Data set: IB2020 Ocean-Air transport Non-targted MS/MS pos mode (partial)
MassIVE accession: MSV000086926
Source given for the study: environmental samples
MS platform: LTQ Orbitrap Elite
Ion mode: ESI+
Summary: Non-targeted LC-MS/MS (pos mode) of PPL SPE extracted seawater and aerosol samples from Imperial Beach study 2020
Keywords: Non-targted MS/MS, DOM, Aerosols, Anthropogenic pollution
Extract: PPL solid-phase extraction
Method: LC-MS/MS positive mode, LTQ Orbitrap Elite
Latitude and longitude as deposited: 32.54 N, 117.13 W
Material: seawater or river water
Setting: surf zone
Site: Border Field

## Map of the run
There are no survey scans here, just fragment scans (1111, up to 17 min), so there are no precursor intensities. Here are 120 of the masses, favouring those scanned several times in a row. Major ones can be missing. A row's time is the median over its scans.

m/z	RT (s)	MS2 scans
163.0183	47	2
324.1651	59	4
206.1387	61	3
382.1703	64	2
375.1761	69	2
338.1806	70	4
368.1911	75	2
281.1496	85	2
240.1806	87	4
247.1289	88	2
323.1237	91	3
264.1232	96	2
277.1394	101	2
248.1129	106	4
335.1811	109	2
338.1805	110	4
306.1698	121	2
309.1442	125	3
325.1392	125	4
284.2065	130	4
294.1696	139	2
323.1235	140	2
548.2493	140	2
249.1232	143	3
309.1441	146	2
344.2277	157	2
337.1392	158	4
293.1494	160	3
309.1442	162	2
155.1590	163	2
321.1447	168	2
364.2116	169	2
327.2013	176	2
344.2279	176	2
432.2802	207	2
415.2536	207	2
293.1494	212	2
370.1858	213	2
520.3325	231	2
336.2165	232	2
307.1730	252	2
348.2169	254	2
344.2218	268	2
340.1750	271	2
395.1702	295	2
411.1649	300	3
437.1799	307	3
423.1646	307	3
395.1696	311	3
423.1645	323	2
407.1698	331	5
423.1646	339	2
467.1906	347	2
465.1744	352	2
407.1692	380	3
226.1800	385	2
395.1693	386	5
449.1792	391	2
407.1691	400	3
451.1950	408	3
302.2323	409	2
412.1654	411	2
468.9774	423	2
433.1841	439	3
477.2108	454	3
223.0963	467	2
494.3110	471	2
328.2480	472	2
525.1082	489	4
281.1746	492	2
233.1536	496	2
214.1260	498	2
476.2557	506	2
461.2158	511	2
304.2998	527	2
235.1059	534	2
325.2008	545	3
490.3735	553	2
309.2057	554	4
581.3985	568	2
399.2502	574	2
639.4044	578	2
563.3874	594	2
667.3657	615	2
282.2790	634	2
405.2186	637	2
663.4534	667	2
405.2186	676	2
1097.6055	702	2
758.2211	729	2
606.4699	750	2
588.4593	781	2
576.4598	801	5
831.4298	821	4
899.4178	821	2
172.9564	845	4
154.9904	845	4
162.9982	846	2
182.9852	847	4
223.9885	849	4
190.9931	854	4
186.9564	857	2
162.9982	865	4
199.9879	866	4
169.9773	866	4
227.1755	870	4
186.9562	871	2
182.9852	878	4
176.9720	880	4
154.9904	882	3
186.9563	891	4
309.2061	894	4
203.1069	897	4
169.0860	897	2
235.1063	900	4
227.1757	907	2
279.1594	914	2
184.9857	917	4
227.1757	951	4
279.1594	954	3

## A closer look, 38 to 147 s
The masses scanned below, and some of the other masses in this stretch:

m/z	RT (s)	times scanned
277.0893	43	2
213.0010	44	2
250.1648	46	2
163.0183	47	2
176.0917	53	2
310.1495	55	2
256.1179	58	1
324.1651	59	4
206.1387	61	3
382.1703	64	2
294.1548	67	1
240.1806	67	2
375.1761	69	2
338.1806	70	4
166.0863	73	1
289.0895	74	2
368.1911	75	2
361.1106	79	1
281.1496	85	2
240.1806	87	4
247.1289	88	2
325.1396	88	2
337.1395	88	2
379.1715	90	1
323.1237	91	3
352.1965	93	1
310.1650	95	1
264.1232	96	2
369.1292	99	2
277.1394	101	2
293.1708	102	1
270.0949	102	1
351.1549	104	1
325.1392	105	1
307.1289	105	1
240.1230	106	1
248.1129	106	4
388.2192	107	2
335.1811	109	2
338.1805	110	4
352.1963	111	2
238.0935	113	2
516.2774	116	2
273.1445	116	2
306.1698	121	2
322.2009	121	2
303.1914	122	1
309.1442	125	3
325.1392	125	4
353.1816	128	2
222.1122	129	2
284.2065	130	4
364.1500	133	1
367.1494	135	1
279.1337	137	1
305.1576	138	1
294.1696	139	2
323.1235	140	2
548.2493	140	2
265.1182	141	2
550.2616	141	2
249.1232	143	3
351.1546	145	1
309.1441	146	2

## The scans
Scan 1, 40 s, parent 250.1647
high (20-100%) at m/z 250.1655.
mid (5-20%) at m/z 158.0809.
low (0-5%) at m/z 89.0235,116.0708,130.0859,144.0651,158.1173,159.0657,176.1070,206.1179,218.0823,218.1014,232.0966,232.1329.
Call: Best ion formula, uncertain: C11H24NO5+. Another ion of the same compound would help confirm this.

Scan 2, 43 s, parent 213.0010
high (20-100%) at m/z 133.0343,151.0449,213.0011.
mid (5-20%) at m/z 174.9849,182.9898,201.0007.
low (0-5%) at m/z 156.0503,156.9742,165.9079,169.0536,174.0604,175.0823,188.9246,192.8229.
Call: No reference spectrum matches. Formula: undetermined. Neutral losses: CH2O to 182.9898, HPO3 to 133.0343.

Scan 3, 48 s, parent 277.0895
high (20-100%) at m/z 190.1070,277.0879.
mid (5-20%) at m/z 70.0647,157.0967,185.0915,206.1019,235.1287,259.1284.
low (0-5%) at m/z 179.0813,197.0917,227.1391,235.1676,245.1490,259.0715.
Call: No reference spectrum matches. Formula: undetermined. By mass alone: 157.0967 C7H13N2O2+, 70.0647 C4H8N+.

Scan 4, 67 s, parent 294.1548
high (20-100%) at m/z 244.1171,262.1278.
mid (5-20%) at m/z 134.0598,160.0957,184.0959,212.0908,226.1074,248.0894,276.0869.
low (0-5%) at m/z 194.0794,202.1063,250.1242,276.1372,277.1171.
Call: C12H24NO7+; most likely C12H23NO7 as [M+H]+. No structure assigned.
Peak assignments:
- 134.0598 C8H8NO+
- 160.0957 C7H14NO3+ (loss of C5H10O4)
- 184.0959 C9H14NO3+
- 212.0908 C10H14NO4+
- 226.1074 C11H16NO4+
- 244.1171 C11H18NO5+
- 262.1278 C11H20NO6+ (loss of CH4O)
Ranked candidates for C12H23NO7 [M+H]+:
- COC1OC(C)C(NC(=O)C(O)CCO)C(O)C1OC (0.08)
- COC1OC(CO)C(O)C(O)C1CC1NCC(O)C1O (0.07)
- not listed (0.85)

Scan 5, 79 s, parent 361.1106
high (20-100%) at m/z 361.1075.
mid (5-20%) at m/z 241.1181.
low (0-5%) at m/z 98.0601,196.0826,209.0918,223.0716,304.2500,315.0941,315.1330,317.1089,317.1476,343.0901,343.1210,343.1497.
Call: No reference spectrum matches. Formula: undetermined. By mass alone: 98.0601 C5H8NO+.

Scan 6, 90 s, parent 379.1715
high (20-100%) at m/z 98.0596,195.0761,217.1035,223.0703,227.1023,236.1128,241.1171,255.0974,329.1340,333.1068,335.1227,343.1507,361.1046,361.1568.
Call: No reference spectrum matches. Formula: undetermined. By mass alone: 98.0596 C5H8NO+.

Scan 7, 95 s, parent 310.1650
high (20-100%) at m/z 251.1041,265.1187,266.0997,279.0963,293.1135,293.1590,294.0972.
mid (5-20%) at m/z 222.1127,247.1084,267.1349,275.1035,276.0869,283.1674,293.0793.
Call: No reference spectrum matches. Formula: undetermined.

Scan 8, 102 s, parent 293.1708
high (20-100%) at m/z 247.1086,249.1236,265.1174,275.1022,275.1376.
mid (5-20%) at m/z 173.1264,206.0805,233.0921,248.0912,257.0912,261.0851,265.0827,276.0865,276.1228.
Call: Composition C12H25N2O6+; not identified further. This scan alone may not settle the call.

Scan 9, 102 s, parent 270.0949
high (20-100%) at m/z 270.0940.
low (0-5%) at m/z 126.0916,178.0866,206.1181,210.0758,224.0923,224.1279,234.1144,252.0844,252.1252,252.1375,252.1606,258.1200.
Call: Composition C10H17NNaO6+; not identified further. Another ion of the same compound would help confirm this.

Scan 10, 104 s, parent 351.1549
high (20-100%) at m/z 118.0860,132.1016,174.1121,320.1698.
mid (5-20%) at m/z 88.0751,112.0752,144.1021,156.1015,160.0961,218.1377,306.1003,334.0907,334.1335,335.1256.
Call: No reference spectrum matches. Formula: undetermined. By mass alone: 174.1121 C8H16NO3+, 160.0961 C7H14NO3+, 156.1015 C8H14NO2+, 132.1016 C6H14NO2+, 118.0860 C5H12NO2+, 112.0752 C6H10NO+, 88.0751 C4H10NO+.

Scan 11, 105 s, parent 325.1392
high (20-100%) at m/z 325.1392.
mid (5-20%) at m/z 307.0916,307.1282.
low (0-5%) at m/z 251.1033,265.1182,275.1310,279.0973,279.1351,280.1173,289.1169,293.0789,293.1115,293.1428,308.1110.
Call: C15H21N2O6+; most likely C15H20N2O6 as [M+H]+. No structure assigned.
Peak assignments:
- 265.1182 C13H17N2O4+ (loss of C2H4O2)
- 279.0973 C13H15N2O5+ (loss of C2H6O)
- 280.1173 C14H18NO5+ (loss of CH3NO)
- 289.1169 C15H17N2O4+ (loss of 2 H2O)
- 293.1115 C14H17N2O5+ (loss of CH4O)
- 307.1282 C15H19N2O5+ (loss of H2O)
- 308.1110 C15H18NO6+ (loss of NH3)
- 325.1392 C15H21N2O6+ (precursor)

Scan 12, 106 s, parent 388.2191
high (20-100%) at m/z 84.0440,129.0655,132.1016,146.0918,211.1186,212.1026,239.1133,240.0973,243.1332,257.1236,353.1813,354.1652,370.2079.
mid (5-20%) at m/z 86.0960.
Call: C16H30N5O6+; most likely C16H29N5O6 as [M+H]+. No structure assigned.
Peak assignments:
- 84.0440 C4H6NO+
- 86.0960 C5H12N+
- 129.0655 C5H9N2O2+
- 132.1016 C6H14NO2+
- 146.0918 C5H12N3O2+
- 211.1186 C9H15N4O2+ (loss of C7H15NO4)
- 212.1026 C9H14N3O3+ (loss of C7H16N2O3)
- 239.1133 C10H15N4O3+ (loss of C6H15NO3)
- 240.0973 C10H14N3O4+ (loss of C6H16N2O2)
- 243.1332 C11H19N2O4+ (loss of C5H11N3O2)
- 257.1236 C10H17N4O4+ (loss of C6H13NO2)
- 353.1813 C16H25N4O5+ (loss of H2O + NH3)
- 370.2079 C16H28N5O5+ (loss of H2O)
Ranked candidates for C16H29N5O6 [M+H]+:
- Gln-Gln-Leu, CC(C)CC(NC(=O)C(CCC(N)=O)NC(=O)C(N)CCC(N)=O)C(=O)O (0.28)
- Gln-Gln-Ile, CCC(C)C(NC(=O)C(CCC(N)=O)NC(=O)C(N)CCC(N)=O)C(=O)O (0.15)
- not listed (0.57)

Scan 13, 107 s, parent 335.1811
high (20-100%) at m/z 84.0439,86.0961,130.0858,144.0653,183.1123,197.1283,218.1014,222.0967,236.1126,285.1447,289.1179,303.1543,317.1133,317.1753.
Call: C14H27N2O7+; most likely C14H26N2O7 as [M+H]+. No structure assigned. Class: Carboxylic acids and derivatives. This scan alone may not settle the call.
Peak assignments:
- 84.0439 C4H6NO+
- 86.0961 C5H12N+
- 130.0858 C6H12NO2+
- 144.0653 C6H10NO3+ (loss of C8H17NO4)
- 183.1123 C9H15N2O2+ (loss of C5H12O5)
- 197.1283 C10H17N2O2+ (loss of C4H10O5)
- 218.1014 C9H16NO5+ (loss of C5H11NO2)
- 222.0967 C8H16NO6+ (loss of C6H11NO)
- 236.1126 C9H18NO6+ (loss of C5H9NO)
- 303.1543 C13H23N2O6+ (loss of CH4O)

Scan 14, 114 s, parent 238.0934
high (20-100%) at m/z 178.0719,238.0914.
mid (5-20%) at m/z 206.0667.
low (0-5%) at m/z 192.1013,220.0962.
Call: Best ion formula, uncertain: C9H12N5O3+.
Peak assignments:
- 178.0719 C7H8N5O+ (loss of C2H4O2)
- 206.0667 C8H8N5O2+ (loss of CH4O)
- 238.0914 C9H12N5O3+ (precursor)
Ranked candidates for C9H11N5O3 [M+H]+:
- COC(=O)C(C)Nc1nc2nc[nH]c2c(=O)[nH]1 (in silico) (0.14)
- not listed (0.86)

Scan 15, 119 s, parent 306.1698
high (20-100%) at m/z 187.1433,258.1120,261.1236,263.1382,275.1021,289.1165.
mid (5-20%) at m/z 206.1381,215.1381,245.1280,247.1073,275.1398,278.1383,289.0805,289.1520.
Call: Best ion formula, uncertain: C17H24NO4+. This scan alone may not settle the call. Much of the strong signal is not assigned to this ion.

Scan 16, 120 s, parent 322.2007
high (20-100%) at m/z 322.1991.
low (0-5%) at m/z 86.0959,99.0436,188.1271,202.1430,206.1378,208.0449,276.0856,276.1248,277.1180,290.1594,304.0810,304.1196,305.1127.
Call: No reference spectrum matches. Formula: undetermined. By mass alone: 99.0436 C5H7O2+, 86.0959 C5H12N+. Possible markers: 86.0959 (leucine or isoleucine immonium).

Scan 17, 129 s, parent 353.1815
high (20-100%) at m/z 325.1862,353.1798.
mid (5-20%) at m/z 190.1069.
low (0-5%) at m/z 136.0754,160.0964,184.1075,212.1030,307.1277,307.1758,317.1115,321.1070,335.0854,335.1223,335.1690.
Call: Best ion formula, uncertain: C16H25N4O5+.
Peak assignments:
- 136.0754 C8H10NO+
- 190.1069 C8H16NO4+ (loss of C8H9N3O)
- 212.1030 C9H14N3O3+ (loss of C7H11NO2)
- 307.1277 C15H19N2O5+ (loss of CH6N2)
- 307.1758 C15H23N4O3+ (loss of CH2O2)
- 325.1862 C15H25N4O4+ (loss of CO)
- 353.1798 C16H25N4O5+ (precursor)

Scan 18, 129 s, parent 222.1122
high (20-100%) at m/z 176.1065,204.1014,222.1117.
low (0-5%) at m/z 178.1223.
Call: C12H16NO3+; most likely C12H15NO3 as [M+H]+. No structure assigned.
Peak assignments:
- 176.1065 C11H14NO+ (loss of CH2O2)
- 204.1014 C12H14NO2+ (loss of H2O)
- 222.1117 C12H16NO3+ (precursor)

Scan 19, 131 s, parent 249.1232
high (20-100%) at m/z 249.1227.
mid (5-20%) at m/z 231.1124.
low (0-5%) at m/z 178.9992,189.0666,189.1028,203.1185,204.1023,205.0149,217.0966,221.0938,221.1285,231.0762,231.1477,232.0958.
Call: Composition C13H17N2O3+; not identified further.

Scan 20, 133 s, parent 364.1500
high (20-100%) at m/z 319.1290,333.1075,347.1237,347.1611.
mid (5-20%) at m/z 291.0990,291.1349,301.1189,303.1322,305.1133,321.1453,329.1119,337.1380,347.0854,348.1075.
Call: Best ion formula, uncertain: C17H22N3O6+. Another ion of the same compound would help confirm this.

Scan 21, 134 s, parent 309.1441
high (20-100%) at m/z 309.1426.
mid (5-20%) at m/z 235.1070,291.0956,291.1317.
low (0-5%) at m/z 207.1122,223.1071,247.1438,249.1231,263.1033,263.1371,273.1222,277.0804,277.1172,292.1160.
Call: Composition C15H21N2O5+; not identified further.
Peak assignments:
- 207.1122 C11H15N2O2+ (loss of C4H6O3)
- 223.1071 C11H15N2O3+ (loss of C4H6O2)
- 235.1070 C12H15N2O3+ (loss of C3H6O2)
- 247.1438 C14H19N2O2+ (loss of CH2O3)
- 249.1231 C13H17N2O3+ (loss of C2H4O2)
- 263.1371 C14H19N2O3+ (loss of CH2O2)
- 273.1222 C15H17N2O3+ (loss of 2 H2O)
- 277.1172 C14H17N2O4+ (loss of CH4O)
- 292.1160 C15H18NO5+ (loss of NH3)
- 309.1426 C15H21N2O5+ (precursor)

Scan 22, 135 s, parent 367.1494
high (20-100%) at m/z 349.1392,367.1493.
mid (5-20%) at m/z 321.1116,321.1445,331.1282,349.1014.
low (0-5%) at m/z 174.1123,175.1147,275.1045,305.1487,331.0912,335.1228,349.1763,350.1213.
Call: Composition C17H23N2O7+; not identified further. This scan alone may not settle the call.

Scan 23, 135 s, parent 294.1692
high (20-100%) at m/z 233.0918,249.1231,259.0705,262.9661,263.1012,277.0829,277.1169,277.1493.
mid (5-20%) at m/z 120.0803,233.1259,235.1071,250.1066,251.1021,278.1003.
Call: Reads as metal adduct ion.

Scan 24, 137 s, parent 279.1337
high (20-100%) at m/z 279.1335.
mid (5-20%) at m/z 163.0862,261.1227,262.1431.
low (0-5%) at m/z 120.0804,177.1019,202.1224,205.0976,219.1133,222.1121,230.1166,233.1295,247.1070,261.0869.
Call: Best ion formula, uncertain: C14H19N2O4+. This scan alone may not settle the call.
Peak assignments:
- 120.0804 C8H10N+ (loss of C6H9NO4)
- 163.0862 C9H11N2O+ (loss of C5H8O3)
- 177.1019 C10H13N2O+ (loss of C4H6O3)
- 202.1224 C13H16NO+ (loss of CH3NO3)
- 222.1121 C12H16NO3+ (loss of C2H3NO)
- 247.1070 C13H15N2O3+ (loss of CH4O)
- 261.1227 C14H17N2O3+ (loss of H2O)
- 279.1335 C14H19N2O4+ (precursor)

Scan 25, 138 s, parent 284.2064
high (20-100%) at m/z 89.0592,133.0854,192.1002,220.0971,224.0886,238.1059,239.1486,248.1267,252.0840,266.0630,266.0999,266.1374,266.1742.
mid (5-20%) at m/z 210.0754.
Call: Composition C12H30NO6+; not identified further. This scan alone may not settle the call.

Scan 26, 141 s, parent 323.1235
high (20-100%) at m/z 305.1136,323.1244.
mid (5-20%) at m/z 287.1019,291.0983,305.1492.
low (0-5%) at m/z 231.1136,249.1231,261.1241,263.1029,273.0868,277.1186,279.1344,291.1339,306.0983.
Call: Composition C15H19N2O6+; not identified further. This scan alone may not settle the call.

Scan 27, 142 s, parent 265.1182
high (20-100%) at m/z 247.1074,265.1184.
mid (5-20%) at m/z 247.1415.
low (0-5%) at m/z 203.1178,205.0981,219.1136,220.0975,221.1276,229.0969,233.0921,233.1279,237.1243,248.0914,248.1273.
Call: C13H17N2O4+; most likely C13H16N2O4 as [M+H]+. No structure assigned.
Peak assignments:
- 203.1178 C12H15N2O+ (loss of CH2O3)
- 221.1276 C12H17N2O2+ (loss of CO2)
- 229.0969 C13H13N2O2+ (loss of 2 H2O)
- 233.0921 C12H13N2O3+ (loss of CH4O)
- 247.1074 C13H15N2O3+ (loss of H2O)
- 248.0914 C13H14NO4+ (loss of NH3)
- 265.1184 C13H17N2O4+ (precursor)

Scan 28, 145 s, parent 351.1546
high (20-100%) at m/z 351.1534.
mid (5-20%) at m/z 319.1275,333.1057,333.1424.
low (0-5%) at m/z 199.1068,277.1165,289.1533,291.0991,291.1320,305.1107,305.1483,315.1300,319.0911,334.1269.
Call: Best ion formula, uncertain: C17H23N2O6+.
Peak assignments:
- 199.1068 C9H15N2O3+ (loss of C8H8O3)
- 277.1165 C14H17N2O4+ (loss of C3H6O2)
- 289.1533 C16H21N2O3+ (loss of CH2O3)
- 291.1320 C15H19N2O4+ (loss of C2H4O2)
- 305.1483 C16H21N2O4+ (loss of CH2O2)
- 319.1275 C16H19N2O5+ (loss of CH4O)
- 333.1424 C17H21N2O5+ (loss of H2O)
- 334.1269 C17H20NO6+ (loss of NH3)
- 351.1534 C17H23N2O6+ (precursor)

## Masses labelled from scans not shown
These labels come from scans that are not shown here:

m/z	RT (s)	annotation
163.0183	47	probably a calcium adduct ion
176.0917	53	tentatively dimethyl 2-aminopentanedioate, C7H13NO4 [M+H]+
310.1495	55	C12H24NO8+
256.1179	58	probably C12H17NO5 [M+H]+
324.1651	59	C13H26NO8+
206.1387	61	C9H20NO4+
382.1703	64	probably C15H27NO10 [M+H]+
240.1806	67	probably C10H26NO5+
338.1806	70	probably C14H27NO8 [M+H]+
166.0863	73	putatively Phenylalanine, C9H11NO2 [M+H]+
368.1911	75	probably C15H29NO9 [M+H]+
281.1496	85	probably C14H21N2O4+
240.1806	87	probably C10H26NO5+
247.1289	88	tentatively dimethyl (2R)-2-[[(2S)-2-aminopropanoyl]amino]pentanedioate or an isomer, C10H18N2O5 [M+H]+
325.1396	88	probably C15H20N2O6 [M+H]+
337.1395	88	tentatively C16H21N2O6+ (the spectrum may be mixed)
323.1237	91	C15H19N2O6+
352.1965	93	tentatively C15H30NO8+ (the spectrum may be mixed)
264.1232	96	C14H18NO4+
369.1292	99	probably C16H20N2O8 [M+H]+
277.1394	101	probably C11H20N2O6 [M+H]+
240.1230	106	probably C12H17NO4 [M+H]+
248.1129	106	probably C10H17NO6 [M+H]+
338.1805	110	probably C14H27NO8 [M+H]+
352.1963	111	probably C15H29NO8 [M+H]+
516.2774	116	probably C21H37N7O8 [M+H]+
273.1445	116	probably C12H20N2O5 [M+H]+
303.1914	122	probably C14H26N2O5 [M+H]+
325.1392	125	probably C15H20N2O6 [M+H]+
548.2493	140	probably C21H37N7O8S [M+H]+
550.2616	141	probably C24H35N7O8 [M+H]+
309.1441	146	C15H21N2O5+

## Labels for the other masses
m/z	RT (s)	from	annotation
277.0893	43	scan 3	unknown
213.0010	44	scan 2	unknown
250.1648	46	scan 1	tentatively C11H24NO5+
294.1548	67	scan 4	probably C12H23NO7 [M+H]+
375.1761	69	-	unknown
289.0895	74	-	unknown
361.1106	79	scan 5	unknown
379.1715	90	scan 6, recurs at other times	unknown (perhaps background, or a peak's tail)
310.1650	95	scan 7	unknown
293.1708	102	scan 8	probably C12H25N2O6+
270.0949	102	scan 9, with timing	probably [M+Na]+ of the molecule that gives 248.1129 (C10H17NO6)
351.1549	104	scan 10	unknown
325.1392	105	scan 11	probably C15H20N2O6 [M+H]+
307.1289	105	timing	probably [M+H-H2O]+ of the molecule that gives 325.1392 (C15H20N2O6)
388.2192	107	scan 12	probably C16H29N5O6 [M+H]+
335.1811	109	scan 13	probably C14H26N2O7 [M+H]+
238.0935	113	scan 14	tentatively C9H12N5O3+
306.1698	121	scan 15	tentatively C17H24NO4+ (the spectrum may be mixed)
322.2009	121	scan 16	unknown
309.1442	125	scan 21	C15H21N2O5+
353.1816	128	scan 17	tentatively C16H25N4O5+
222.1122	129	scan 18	probably C12H15NO3 [M+H]+
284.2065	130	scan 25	probably C12H30NO6+, in a PEG-type series, so probably a contaminant
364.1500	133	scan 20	tentatively C17H22N3O6+
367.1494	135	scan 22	probably C17H23N2O7+
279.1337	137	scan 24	tentatively C14H19N2O4+
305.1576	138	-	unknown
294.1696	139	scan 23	probably a metal adduct ion
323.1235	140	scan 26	probably C15H19N2O6+
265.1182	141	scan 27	probably C13H16N2O4 [M+H]+
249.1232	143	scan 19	probably C13H17N2O3+
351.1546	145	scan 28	tentatively C17H23N2O6+

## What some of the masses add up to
- At 105 s, 2 masses probably come from one molecule, C15H20N2O6: 325.1392 [M+H]+ and 307.1289 [M+H-H2O]+.
- At 106 s, 2 masses probably come from one molecule, C10H17NO6: 248.1129 [M+H]+ and 270.0949 [M+Na]+.